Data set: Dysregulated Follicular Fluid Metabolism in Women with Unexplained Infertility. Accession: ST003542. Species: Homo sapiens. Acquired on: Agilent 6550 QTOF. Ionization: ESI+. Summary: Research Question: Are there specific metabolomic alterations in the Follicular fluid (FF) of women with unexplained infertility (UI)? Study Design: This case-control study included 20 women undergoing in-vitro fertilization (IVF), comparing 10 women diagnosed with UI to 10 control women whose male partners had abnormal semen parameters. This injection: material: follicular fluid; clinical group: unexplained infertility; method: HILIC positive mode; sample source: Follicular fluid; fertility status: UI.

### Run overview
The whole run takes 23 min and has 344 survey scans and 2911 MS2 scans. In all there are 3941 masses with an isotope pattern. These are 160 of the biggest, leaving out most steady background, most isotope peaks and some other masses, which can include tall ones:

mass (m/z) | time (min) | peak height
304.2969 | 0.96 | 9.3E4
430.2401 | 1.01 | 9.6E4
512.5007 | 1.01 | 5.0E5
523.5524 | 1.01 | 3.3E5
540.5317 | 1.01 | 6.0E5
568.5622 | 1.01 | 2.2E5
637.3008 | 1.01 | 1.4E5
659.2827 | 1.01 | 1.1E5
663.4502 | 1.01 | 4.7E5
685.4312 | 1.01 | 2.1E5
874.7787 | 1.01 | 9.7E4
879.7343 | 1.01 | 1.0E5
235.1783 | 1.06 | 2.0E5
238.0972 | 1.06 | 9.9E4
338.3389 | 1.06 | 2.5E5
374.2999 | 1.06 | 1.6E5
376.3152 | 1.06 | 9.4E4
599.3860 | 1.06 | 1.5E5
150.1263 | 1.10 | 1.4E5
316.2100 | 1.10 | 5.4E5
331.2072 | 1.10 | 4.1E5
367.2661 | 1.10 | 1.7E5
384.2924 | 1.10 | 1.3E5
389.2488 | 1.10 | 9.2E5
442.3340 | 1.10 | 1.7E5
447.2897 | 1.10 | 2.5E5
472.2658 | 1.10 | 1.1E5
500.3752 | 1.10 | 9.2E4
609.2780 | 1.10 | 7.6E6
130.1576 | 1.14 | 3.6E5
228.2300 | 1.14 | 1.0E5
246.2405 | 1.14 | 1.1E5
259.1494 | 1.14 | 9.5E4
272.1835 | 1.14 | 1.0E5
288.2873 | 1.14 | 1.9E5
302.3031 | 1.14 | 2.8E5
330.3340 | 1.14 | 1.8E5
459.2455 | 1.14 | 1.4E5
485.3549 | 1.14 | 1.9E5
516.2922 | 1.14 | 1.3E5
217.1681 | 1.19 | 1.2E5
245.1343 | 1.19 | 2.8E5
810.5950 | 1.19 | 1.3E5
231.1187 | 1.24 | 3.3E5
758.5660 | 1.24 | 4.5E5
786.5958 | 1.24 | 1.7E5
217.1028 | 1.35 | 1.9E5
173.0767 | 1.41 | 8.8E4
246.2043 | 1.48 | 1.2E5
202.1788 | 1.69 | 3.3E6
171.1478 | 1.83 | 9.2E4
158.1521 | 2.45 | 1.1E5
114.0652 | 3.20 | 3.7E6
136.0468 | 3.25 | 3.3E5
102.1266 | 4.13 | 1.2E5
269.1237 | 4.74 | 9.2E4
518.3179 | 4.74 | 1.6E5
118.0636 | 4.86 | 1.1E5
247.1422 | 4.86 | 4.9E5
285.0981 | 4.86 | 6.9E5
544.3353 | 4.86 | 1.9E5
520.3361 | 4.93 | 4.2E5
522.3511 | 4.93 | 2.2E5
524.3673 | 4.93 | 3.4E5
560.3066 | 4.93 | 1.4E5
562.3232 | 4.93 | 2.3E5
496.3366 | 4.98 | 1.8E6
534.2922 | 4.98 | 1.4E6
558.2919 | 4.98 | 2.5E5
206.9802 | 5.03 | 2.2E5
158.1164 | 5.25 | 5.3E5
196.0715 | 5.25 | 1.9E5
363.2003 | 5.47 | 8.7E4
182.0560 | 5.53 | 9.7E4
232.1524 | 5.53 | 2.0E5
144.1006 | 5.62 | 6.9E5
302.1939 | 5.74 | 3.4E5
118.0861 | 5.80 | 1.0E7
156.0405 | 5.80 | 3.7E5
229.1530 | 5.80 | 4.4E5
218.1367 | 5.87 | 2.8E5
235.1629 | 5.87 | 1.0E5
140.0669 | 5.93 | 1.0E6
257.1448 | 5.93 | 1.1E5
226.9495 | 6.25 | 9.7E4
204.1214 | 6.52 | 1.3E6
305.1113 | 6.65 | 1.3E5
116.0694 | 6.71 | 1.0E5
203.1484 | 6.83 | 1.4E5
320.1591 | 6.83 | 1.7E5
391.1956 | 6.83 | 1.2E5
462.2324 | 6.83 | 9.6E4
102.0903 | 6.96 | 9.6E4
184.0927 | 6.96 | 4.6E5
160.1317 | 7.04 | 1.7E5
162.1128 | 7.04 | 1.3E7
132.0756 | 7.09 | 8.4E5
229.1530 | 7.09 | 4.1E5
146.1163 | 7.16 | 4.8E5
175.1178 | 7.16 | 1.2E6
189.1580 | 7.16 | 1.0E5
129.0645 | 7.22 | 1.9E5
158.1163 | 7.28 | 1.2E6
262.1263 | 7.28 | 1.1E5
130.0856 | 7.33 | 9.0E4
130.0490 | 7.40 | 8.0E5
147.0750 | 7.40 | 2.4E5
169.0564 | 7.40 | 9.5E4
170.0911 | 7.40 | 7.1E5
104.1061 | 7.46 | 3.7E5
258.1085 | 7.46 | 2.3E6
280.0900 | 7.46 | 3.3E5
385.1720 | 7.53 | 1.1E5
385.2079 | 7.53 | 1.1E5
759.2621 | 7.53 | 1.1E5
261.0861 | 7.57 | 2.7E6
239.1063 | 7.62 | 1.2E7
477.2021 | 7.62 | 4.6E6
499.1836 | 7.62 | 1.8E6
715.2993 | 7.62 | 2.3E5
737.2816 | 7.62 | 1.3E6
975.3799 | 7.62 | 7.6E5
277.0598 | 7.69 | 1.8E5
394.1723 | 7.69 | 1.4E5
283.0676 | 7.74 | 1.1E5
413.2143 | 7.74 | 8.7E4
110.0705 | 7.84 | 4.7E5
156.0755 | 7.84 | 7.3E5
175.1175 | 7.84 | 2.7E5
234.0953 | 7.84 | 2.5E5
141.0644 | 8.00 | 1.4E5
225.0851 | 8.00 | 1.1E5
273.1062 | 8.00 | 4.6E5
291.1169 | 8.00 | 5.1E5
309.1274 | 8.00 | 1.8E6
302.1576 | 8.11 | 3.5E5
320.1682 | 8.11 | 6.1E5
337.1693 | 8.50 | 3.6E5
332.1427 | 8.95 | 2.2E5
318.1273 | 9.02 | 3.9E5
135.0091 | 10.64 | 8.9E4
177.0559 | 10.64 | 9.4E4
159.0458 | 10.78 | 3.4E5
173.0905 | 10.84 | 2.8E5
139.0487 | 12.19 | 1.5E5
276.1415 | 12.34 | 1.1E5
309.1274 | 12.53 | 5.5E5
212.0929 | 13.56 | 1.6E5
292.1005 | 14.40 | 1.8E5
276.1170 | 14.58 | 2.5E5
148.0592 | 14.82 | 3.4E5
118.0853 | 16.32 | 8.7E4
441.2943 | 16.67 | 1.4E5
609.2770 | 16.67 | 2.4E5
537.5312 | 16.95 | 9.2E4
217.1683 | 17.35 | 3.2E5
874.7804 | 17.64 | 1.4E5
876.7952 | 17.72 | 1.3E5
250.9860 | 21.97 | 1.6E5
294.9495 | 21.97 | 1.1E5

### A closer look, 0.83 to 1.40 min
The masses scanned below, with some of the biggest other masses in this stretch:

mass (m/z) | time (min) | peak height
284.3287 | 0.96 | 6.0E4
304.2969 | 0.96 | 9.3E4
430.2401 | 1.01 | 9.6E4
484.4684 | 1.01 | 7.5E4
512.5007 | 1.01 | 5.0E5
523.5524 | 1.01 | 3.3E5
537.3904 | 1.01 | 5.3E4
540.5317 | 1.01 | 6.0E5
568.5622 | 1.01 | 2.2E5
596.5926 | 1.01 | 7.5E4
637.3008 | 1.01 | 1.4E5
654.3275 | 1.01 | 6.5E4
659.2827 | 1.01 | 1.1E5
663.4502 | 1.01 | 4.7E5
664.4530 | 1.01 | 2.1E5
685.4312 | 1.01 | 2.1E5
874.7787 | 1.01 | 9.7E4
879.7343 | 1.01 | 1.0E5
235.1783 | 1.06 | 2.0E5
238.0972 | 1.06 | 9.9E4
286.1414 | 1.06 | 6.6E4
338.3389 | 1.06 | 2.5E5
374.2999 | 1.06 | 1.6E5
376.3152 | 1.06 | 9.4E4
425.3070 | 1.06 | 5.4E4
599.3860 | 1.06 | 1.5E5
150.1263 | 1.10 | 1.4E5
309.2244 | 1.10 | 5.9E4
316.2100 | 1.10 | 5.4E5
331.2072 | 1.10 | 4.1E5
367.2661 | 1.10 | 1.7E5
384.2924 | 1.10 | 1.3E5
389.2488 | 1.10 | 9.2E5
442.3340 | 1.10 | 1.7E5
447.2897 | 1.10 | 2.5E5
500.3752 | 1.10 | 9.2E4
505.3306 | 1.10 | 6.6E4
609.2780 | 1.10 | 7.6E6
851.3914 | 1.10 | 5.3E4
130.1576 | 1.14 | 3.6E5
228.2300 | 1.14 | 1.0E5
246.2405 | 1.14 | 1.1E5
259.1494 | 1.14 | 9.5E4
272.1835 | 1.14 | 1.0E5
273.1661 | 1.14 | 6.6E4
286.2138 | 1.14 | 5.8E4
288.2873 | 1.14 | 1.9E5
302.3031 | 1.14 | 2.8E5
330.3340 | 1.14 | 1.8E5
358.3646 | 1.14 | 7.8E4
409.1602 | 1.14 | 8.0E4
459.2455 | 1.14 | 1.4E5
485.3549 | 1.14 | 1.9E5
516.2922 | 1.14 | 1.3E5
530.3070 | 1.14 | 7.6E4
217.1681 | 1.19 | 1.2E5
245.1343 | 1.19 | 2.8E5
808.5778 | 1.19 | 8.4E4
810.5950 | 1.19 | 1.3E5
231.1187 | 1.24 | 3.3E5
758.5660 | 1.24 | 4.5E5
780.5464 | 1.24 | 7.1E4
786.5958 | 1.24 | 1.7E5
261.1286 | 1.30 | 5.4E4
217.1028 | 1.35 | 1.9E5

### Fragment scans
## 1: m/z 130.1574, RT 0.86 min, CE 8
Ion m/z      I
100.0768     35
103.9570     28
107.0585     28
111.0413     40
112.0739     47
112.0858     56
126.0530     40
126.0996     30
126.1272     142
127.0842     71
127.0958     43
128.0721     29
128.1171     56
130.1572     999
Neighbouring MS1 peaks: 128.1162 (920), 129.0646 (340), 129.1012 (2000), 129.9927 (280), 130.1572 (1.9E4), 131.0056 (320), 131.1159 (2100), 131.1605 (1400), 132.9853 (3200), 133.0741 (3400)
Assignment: No formula scored well. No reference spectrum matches.

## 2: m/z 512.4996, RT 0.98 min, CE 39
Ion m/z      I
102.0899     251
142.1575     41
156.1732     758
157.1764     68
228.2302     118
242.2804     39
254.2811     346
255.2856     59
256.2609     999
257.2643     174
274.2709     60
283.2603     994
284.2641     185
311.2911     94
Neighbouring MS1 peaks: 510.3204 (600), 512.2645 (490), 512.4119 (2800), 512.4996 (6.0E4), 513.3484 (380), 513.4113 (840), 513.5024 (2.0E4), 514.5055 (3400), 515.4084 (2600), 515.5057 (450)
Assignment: Composition C32H66NO3+; not identified further. Confidence 0.94.
Annotated peaks:
- 102.0899 C5H12NO+
- 142.1575 C9H20N+
- 156.1732 C10H22N+
- 228.2302 C14H30NO+
- 254.2811 C17H36N+
- 256.2609 C16H34NO+
- 274.2709 C16H36NO2+
- 283.2603 C18H35O2+
- 311.2911 C20H39O2+

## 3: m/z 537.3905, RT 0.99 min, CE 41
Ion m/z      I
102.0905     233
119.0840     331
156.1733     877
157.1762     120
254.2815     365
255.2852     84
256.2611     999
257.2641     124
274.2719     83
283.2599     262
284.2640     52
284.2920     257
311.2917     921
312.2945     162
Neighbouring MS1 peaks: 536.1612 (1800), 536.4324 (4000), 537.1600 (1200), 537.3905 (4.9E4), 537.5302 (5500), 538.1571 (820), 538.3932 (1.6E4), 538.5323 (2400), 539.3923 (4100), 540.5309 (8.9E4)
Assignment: Low-mass fragments fit 156.1733 C10H22N+, 119.0840 C9H11+. No formula scored well. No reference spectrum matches.

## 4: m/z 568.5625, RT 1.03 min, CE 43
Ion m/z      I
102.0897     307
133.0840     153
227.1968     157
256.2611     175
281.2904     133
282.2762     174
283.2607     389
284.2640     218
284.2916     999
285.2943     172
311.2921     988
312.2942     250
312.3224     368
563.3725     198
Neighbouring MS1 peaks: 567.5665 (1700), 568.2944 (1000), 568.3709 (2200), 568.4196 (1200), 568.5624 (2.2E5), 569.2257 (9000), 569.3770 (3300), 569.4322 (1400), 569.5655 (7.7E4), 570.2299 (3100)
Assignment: Ion formula probably C36H74NO3+. Confidence 0.86. Class: Fatty Acyls.
Annotated peaks:
- 102.0897 C5H12NO+
- 256.2611 C16H34NO+
- 282.2762 C18H36NO+
- 283.2607 C18H35O2+
- 284.2916 C18H38NO+
- 311.2921 C20H39O2+
- 312.3224 C20H42NO+

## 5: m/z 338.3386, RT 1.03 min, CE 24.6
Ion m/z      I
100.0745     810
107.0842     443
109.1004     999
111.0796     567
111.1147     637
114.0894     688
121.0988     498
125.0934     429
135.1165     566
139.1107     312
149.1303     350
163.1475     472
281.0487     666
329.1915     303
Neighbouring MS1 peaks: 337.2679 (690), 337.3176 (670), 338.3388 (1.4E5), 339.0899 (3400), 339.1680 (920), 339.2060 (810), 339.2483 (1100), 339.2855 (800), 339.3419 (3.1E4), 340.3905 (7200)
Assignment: Tentatively the lipid FA 22:1 amide (C22H43NO, [M+H]+). Confidence 0.50.
Annotated peaks:
- 100.0745 C5H10NO+
- 107.0842 C8H11+
- 109.1004 C8H13+
- 111.0796 C7H11O+
- 114.0894 C6H12NO+
- 135.1165 C10H15+
- 139.1107 C9H15O+
- 149.1303 C11H17+
- 163.1475 C12H19+

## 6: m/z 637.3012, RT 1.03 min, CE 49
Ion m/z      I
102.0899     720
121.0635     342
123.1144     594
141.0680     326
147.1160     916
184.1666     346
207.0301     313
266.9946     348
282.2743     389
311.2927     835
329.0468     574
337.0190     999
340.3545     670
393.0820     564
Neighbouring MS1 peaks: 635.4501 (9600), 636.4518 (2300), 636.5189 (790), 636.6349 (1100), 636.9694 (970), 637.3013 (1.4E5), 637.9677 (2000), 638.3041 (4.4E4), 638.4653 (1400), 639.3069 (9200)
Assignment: Ion formula probably C33H51O8P2+. This scan alone may not settle the call.

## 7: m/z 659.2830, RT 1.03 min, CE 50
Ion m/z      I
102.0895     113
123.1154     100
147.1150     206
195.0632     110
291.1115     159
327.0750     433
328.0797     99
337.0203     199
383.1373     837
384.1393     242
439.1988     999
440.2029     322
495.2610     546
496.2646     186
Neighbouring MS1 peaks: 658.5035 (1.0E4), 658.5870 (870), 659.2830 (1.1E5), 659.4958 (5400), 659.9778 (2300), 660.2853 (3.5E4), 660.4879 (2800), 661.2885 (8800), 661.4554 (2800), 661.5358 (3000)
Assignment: Appears at about the same time as scan 6, and the two masses fit one molecule, C33H50O8P2, as [M+H]+ there and [M+Na]+ here. That would make the ion C33H50NaO8P2+.
Annotated peaks:
- 123.1154 C9H15+
- 147.1150 C11H15+
- 195.0632 C10H11O4+

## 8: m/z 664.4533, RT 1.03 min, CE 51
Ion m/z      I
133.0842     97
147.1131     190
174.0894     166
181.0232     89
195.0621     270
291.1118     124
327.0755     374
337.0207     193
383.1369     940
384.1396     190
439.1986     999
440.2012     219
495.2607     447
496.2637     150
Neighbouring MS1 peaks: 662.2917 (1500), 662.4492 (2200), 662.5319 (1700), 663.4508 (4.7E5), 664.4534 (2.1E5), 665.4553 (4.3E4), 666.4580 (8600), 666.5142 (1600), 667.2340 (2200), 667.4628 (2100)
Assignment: Likely Tris(2,4-di-tert-butylphenyl)phosphate, CC(C)(C)c1ccc(OP(=O)(Oc2ccc(C(C)(C)C)cc2C(C)(C)C)Oc2ccc(C(C)(C)C)cc2C(C)(C)C)c(C(C)(C)C)c1 (C42H63O4P, [M+H]+). What was isolated is the M+1 isotope of that ion. Confidence 0.77.

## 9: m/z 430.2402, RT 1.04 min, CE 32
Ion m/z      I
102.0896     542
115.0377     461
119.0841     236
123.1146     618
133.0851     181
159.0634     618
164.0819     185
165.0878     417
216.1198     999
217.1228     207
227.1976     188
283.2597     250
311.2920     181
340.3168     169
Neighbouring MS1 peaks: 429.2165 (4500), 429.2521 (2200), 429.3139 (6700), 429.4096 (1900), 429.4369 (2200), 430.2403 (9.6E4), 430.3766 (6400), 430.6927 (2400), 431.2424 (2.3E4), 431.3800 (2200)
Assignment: Ion formula probably C21H36NO8+.

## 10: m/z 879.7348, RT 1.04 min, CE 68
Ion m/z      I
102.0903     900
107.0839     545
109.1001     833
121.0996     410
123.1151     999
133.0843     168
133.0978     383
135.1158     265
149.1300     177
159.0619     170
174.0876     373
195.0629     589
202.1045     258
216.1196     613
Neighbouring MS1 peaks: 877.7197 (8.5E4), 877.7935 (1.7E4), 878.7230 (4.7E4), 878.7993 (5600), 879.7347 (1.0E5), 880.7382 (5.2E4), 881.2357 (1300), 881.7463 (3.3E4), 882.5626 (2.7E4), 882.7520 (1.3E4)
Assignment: Ion formula probably C55H100NaO6+.
Annotated peaks:
- 107.0839 C8H11+
- 109.1001 C8H13+
- 121.0996 C9H13+
- 123.1151 C9H15+
- 135.1158 C10H15+
- 159.0619 C5H12NaO4+
- 195.0629 C10H11O4+

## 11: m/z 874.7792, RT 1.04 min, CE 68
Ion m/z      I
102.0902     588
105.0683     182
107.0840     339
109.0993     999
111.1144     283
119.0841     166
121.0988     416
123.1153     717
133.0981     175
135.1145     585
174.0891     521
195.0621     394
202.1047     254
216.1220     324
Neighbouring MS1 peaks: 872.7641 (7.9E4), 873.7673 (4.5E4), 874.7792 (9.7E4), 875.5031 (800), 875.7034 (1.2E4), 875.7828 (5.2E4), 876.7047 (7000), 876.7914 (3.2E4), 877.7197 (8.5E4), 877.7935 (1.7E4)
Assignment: Composition C55H104NO6+; not identified further. Confidence 0.94.
Annotated peaks:
- 105.0683 C8H9+
- 107.0840 C8H11+
- 109.0993 C8H13+
- 119.0841 C9H11+
- 123.1153 C9H15+
- 174.0891 C11H12NO+
- 202.1047 C9H16NO4+
- 216.1220 C10H18NO4+

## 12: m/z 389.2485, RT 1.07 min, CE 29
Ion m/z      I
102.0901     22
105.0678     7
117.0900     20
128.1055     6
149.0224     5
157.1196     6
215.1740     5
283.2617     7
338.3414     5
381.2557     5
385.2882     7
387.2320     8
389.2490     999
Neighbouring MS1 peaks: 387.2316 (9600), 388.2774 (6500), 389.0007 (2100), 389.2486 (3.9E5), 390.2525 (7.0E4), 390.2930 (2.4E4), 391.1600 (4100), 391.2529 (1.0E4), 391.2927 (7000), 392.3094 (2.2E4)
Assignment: No formula scored well. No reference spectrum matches.

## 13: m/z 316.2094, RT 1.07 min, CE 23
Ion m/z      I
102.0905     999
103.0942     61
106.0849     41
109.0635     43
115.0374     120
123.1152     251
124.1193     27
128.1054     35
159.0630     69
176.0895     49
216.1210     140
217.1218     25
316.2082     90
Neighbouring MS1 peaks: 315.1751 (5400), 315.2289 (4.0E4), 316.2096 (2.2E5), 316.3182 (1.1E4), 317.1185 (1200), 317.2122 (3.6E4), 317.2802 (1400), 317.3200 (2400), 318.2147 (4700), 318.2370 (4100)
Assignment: Ion C16H30NO5+, likely [M+H]+ of C16H29NO5; structure open. Confidence 0.88.
Ranked candidates for C16H29NO5 [M+H]+:
- COC(=O)CCC(=O)OCCN1C(C)(C)CC(O)CC1(C)C 0.06
- CC1(C)CC(OC(=O)CCCC(=O)O)CC(C)(C)N1CCO (in silico) 0.03
- COC(=O)CCC(=O)OC1CC(C)(C)N(CCO)C(C)(C)C1 (in silico) 0.03
- not listed 0.88
Annotated peaks:
- 102.0905 C5H12NO+
- 106.0849 C4H12NO2+
- 109.0635 C7H9O+
- 115.0374 C5H7O3+
- 123.1152 C9H15+
- 159.0630 C7H11O4+
- 176.0895 C7H14NO4+
- 216.1210 C10H18NO4+
- 316.2082 precursor

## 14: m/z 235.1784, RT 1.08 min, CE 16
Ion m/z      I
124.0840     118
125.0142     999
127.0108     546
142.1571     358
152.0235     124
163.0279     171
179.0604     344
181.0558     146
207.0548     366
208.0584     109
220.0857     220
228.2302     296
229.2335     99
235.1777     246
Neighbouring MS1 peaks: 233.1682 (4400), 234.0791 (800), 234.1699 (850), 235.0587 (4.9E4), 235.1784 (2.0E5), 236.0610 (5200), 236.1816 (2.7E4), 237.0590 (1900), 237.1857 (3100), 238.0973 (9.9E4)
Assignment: Ion formula probably C14H23N2O+. This scan alone may not settle the call. Much of the strong signal is not assigned to this ion.

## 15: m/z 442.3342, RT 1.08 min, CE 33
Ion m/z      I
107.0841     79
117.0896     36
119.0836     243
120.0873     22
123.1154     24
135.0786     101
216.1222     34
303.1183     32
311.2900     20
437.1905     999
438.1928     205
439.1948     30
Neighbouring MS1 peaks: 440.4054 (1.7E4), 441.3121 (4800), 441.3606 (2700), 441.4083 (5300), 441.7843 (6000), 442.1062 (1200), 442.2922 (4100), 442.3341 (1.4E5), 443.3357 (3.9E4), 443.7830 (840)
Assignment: Low-mass fragments fit 119.0836 C9H11+, 107.0841 C8H11+. No formula scored well. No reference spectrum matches.

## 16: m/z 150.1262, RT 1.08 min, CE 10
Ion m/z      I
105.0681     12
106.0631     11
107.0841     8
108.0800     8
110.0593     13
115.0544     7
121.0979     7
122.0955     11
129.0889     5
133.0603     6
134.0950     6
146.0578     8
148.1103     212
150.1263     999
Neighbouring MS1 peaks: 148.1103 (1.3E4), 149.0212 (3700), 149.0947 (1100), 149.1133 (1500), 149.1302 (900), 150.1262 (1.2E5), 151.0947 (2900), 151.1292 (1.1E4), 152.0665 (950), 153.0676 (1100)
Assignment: Composition C10H16N+; not identified further.

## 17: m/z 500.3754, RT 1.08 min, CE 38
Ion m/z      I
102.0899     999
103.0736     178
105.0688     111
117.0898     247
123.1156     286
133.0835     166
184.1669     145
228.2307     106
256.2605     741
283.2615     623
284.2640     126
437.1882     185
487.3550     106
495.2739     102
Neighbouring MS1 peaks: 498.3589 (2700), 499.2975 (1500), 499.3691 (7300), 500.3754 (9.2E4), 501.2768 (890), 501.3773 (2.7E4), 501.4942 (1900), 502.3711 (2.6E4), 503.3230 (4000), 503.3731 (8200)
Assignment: Low-mass fragments fit 123.1156 C9H15+, 105.0688 C8H9+. No formula scored well. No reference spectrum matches.

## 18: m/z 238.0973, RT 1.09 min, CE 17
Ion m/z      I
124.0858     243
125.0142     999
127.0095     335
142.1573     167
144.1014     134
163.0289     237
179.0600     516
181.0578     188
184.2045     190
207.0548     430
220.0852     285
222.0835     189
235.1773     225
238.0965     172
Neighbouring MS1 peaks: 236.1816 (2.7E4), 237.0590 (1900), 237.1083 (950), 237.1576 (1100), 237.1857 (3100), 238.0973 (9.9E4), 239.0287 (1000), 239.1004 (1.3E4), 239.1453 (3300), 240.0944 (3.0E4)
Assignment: Composition C13H17ClNO+; not identified further.

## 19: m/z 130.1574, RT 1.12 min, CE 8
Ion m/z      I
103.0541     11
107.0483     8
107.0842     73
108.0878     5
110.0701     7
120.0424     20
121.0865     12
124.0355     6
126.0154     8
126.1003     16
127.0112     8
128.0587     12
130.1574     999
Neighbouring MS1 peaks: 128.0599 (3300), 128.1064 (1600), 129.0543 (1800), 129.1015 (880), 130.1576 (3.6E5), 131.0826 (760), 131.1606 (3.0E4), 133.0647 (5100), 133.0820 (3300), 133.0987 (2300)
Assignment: No formula scored well. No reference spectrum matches.

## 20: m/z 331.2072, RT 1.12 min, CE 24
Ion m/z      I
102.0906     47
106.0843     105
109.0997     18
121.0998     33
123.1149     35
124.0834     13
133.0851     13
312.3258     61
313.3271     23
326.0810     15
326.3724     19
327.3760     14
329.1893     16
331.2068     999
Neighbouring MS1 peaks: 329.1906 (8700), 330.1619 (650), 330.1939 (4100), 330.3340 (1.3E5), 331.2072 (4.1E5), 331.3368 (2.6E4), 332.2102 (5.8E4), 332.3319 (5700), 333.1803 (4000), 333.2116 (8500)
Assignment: Low-mass fragments fit 133.0851 C6H13O3+, 123.1149 C9H15+, 121.0998 C9H13+, 109.0997 C8H13+. No formula scored well. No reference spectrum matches.

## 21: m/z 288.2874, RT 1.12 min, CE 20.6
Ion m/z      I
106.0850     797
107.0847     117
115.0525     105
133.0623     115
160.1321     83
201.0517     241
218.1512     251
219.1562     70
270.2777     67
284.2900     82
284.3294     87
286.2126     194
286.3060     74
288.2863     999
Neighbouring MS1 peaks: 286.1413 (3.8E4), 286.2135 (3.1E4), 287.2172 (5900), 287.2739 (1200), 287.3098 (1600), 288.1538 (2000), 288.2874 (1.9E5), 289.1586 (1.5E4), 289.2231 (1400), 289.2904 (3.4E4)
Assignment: Composition C17H38NO2+; not identified further.

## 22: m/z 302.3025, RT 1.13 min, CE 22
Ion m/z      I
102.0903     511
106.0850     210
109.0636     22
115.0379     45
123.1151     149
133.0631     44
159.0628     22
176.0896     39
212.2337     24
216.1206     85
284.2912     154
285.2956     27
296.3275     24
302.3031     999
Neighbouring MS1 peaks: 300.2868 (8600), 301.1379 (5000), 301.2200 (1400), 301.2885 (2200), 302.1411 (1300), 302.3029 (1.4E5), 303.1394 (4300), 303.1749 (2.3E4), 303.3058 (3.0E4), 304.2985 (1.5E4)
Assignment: Composition C18H40NO2+; not identified further. Confidence 1.00.
Annotated peaks:
- 123.1151 C9H15+
- 284.2912 C18H38NO+
- 302.3031 precursor

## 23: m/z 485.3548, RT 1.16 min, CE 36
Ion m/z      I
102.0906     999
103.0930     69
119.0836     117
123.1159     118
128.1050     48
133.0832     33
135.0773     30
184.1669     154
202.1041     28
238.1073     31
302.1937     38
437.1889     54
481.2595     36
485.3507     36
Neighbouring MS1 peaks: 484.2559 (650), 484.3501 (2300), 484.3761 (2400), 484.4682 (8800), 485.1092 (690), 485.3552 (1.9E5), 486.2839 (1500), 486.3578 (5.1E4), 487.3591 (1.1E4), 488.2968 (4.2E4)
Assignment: [M+H]+ of C26H48N2O6; a weak lead is CC1(C)CC(OC(=O)CCC(=O)OC2CC(C)(C)N(CCO)C(C)(C)C2)CC(C)(C)N1CCO or something close to it. Confidence 0.52.
Ranked candidates for C26H48N2O6 [M+H]+:
- CC1(C)CC(OC(=O)CCC(=O)OC2CC(C)(C)N(CCO)C(C)(C)C2)CC(C)(C)N1CCO 0.40
- CCON1C(C)(C)CC(OC(=O)CCC(=O)OC2CC(C)(C)N(OCC)C(C)(C)C2)CC1(C)C 0.04
- not listed 0.56
Annotated peaks:
- 102.0906 C5H12NO+
- 119.0836 C9H11+
- 123.1159 C9H15+
- 128.1050 C7H14NO+
- 485.3507 precursor

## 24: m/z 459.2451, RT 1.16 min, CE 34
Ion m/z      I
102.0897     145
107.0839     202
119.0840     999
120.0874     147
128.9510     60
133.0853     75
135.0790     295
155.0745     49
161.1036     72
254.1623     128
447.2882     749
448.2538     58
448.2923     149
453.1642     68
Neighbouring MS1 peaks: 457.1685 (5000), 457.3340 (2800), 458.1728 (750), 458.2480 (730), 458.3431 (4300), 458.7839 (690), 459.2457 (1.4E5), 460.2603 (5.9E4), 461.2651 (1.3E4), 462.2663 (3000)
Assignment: Low-mass fragments fit 133.0853 C6H13O3+, 119.0840 C9H11+, 107.0839 C8H11+. No formula scored well. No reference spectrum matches.

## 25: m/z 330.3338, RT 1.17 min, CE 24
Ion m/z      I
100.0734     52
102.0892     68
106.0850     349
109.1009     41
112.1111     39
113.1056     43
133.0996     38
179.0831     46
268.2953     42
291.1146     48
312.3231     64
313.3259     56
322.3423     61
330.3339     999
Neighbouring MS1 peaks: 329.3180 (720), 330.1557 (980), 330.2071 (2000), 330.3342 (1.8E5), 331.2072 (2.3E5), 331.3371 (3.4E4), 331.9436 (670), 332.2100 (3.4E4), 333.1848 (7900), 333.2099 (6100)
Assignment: Ion formula probably C20H44NO2+.

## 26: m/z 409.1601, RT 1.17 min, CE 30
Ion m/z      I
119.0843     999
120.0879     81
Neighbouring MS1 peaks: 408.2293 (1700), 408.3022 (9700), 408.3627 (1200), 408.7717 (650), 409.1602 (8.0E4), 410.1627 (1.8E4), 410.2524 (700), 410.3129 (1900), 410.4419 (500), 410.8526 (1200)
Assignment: [M+Na]+ of C22H26O6; best candidate, uncertain: Cc1ccc(C2OC3COC(c4ccc(C)cc4)OC3C(C(O)CO)O2)cc1. This ion alone may not settle the call. Confidence 0.51.
Annotated peaks:
- 119.0843 C9H11+

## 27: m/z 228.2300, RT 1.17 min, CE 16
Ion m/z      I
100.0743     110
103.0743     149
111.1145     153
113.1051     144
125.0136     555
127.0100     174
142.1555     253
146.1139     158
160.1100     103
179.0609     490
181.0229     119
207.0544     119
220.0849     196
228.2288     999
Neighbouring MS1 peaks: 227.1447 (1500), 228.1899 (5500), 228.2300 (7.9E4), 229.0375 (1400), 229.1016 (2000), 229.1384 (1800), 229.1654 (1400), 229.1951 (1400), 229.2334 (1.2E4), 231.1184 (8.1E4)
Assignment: Ion formula probably C14H30NO+. This ion alone may not settle the call. Much of the strong signal is not assigned to this ion.

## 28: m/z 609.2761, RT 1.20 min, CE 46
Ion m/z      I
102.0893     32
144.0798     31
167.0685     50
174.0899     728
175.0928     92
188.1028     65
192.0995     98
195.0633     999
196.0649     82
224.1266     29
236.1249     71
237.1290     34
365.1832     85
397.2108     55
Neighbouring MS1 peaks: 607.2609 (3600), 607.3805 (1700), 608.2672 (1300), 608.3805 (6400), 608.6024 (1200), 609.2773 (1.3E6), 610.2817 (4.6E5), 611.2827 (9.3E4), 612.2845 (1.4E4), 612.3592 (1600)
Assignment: C33H40N2O9, seen as [M+H]+. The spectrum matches Reserpine, COC(=O)C1C2CC3c4[nH]c5cc(OC)ccc5c4CCN3CC2CC(OC(=O)c2cc(OC)c(OC)c(OC)c2)C1OC (MSI level 2).
Annotated peaks:
- 144.0798 C10H10N+
- 167.0685 C9H11O3+
- 174.0899 C11H12NO+
- 192.0995 C11H14NO2+
- 195.0633 C10H11O4+
- 224.1266 C12H18NO3+
- 236.1249 C13H18NO3+
- 365.1832 C22H25N2O3+

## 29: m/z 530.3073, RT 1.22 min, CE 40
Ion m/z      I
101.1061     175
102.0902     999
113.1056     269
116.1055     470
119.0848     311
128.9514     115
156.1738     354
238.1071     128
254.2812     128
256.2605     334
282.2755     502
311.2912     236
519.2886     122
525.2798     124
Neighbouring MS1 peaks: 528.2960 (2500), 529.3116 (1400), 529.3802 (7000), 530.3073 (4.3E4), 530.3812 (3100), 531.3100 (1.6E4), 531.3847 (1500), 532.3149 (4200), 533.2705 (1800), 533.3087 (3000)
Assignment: Low-mass fragments fit 156.1738 C10H22N+, 119.0848 C9H11+, 113.1056 C6H13N2+, 101.1061 C5H13N2+. No formula scored well. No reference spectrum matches.

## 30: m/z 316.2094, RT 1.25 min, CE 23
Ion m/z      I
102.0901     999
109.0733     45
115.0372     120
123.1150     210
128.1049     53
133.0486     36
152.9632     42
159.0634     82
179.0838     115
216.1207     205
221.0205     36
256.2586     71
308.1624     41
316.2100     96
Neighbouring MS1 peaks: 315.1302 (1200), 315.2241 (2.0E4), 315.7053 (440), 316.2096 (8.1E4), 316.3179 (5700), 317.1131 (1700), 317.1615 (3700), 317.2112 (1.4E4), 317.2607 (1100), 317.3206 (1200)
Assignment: Ion formula probably C16H30NO5+. Confidence 0.81.
Ranked candidates for C16H29NO5 [M+H]+:
- COC(=O)CCC(=O)OCCN1C(C)(C)CC(O)CC1(C)C 0.48
- C=C(CC(=O)OC)OOCCN1C(C)(C)CC(O)CC1(C)C 0.06
- not listed 0.46
Annotated peaks:
- 102.0901 C5H12NO+
- 115.0372 C5H7O3+
- 123.1150 C9H15+
- 159.0634 C7H11O4+
- 216.1207 C10H18NO4+
- 316.2100 precursor

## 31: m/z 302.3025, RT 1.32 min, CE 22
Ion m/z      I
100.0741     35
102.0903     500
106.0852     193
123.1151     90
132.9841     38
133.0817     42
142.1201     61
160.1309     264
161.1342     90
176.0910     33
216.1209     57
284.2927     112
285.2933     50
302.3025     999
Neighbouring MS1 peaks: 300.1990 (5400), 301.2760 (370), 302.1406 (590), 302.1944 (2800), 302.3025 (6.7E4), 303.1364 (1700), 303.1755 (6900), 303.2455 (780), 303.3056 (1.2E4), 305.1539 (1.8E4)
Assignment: Composition C18H40NO2+; not identified further. Confidence 1.00.
Annotated peaks:
- 123.1151 C9H15+
- 160.1309 C8H18NO2+
- 284.2927 C18H38NO+
- 302.3025 precursor

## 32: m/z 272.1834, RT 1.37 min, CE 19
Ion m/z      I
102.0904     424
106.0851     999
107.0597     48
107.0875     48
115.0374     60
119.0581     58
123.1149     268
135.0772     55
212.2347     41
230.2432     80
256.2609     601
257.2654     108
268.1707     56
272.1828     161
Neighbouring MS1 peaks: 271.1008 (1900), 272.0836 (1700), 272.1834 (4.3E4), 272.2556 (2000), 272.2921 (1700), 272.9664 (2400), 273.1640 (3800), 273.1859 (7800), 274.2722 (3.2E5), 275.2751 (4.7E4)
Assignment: Ion formula probably C14H26NO4+. This spectrum alone may not be enough to confirm it. Confidence 0.73.
Annotated peaks:
- 102.0904 C5H12NO+
- 106.0851 C4H12NO2+
- 115.0374 C5H7O3+
- 123.1149 C9H15+
- 272.1828 precursor

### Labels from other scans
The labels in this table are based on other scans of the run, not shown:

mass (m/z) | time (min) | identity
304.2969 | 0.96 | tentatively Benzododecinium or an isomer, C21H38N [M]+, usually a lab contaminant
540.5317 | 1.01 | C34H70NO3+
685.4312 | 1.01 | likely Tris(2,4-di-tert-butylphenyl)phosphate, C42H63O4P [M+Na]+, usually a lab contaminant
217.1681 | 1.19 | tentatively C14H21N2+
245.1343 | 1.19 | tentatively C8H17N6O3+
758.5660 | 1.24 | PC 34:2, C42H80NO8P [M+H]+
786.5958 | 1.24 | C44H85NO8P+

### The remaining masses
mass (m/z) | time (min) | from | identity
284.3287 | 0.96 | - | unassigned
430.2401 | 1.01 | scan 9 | tentatively C21H36NO8+
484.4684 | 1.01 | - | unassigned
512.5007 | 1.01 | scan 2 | C32H66NO3+
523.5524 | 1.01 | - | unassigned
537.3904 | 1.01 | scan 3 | unassigned
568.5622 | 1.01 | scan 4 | tentatively C36H74NO3+
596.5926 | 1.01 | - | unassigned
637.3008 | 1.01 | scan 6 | tentatively C33H51O8P2+, which with 659.2827 and 654.3275 fits [M+H]+ of C33H50O8P2
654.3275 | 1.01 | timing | probably [M+NH4]+ of the molecule that gives 637.3008 (tentatively C33H50O8P2)
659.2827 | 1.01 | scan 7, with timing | probably [M+Na]+ of the molecule that gives 637.3008 (tentatively C33H50O8P2)
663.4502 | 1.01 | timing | probably [M+H]+ of the molecule that gives 685.4312 (likely Tris(2,4-di-tert-butylphenyl)phosphate), usually a lab contaminant
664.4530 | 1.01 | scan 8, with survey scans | probably an isotope peak of 663.4502
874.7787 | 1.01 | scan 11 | C55H104NO6+
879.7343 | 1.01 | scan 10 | tentatively C55H100NaO6+
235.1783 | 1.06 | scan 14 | tentatively C14H23N2O+ (the spectrum may be mixed)
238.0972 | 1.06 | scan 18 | probably C13H17ClNO+
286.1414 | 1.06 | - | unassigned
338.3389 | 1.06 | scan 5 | tentatively FA 22:1 amide, C22H43NO [M+H]+, usually a lab contaminant
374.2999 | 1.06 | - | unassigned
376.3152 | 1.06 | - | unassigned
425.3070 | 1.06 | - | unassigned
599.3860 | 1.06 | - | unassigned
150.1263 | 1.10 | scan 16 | probably C10H16N+
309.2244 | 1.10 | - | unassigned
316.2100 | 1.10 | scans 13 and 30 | probably C16H29NO5 [M+H]+
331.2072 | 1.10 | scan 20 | unassigned
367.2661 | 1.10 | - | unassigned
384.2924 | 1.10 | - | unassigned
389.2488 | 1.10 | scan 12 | unassigned
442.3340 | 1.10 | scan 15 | unassigned
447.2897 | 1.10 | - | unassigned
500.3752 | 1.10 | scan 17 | unassigned
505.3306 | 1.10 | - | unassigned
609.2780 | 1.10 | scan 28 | putatively Reserpine, C33H40N2O9 [M+H]+, often an added standard
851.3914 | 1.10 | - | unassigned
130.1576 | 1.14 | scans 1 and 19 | unassigned
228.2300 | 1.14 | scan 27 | tentatively C14H30NO+ (the spectrum may be mixed)
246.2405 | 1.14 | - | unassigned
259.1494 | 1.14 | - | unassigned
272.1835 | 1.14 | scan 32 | tentatively C14H26NO4+
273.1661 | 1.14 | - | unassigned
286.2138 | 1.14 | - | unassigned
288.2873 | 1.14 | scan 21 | probably C17H38NO2+
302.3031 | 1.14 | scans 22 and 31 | C18H40NO2+
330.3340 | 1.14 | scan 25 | tentatively C20H44NO2+
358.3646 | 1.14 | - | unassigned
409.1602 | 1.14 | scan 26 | tentatively Cc1ccc(C2OC3COC(c4ccc(C)cc4)OC3C(C(O)CO)O2)cc1, C22H26O6 [M+Na]+
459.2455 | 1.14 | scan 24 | unassigned
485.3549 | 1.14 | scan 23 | tentatively CC1(C)CC(OC(=O)CCC(=O)OC2CC(C)(C)N(CCO)C(C)(C)C2)CC(C)(C)N1CCO or an isomer, C26H48N2O6 [M+H]+, usually a lab contaminant
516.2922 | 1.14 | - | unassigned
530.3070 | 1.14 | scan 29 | unassigned
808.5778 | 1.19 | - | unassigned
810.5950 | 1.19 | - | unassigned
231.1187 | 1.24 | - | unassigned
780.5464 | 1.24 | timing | probably [M+Na]+ of the molecule that gives 758.5660 (PC 34:2)
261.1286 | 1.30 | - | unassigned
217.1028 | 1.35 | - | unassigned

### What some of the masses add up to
- At 1.01 min, 2 masses probably come from one molecule, likely Tris(2,4-di-tert-butylphenyl)phosphate (C42H63O4P), usually a lab contaminant: 685.4312 [M+Na]+ and 663.4502 [M+H]+.
- At 1.01 min, 3 masses probably come from one molecule, C33H50O8P2: 637.3008 [M+H]+, 659.2827 [M+Na]+ and 654.3275 [M+NH4]+.
- At 1.24 min, 2 masses probably come from one molecule, PC 34:2 (C42H80NO8P): 758.5660 [M+H]+ and 780.5464 [M+Na]+.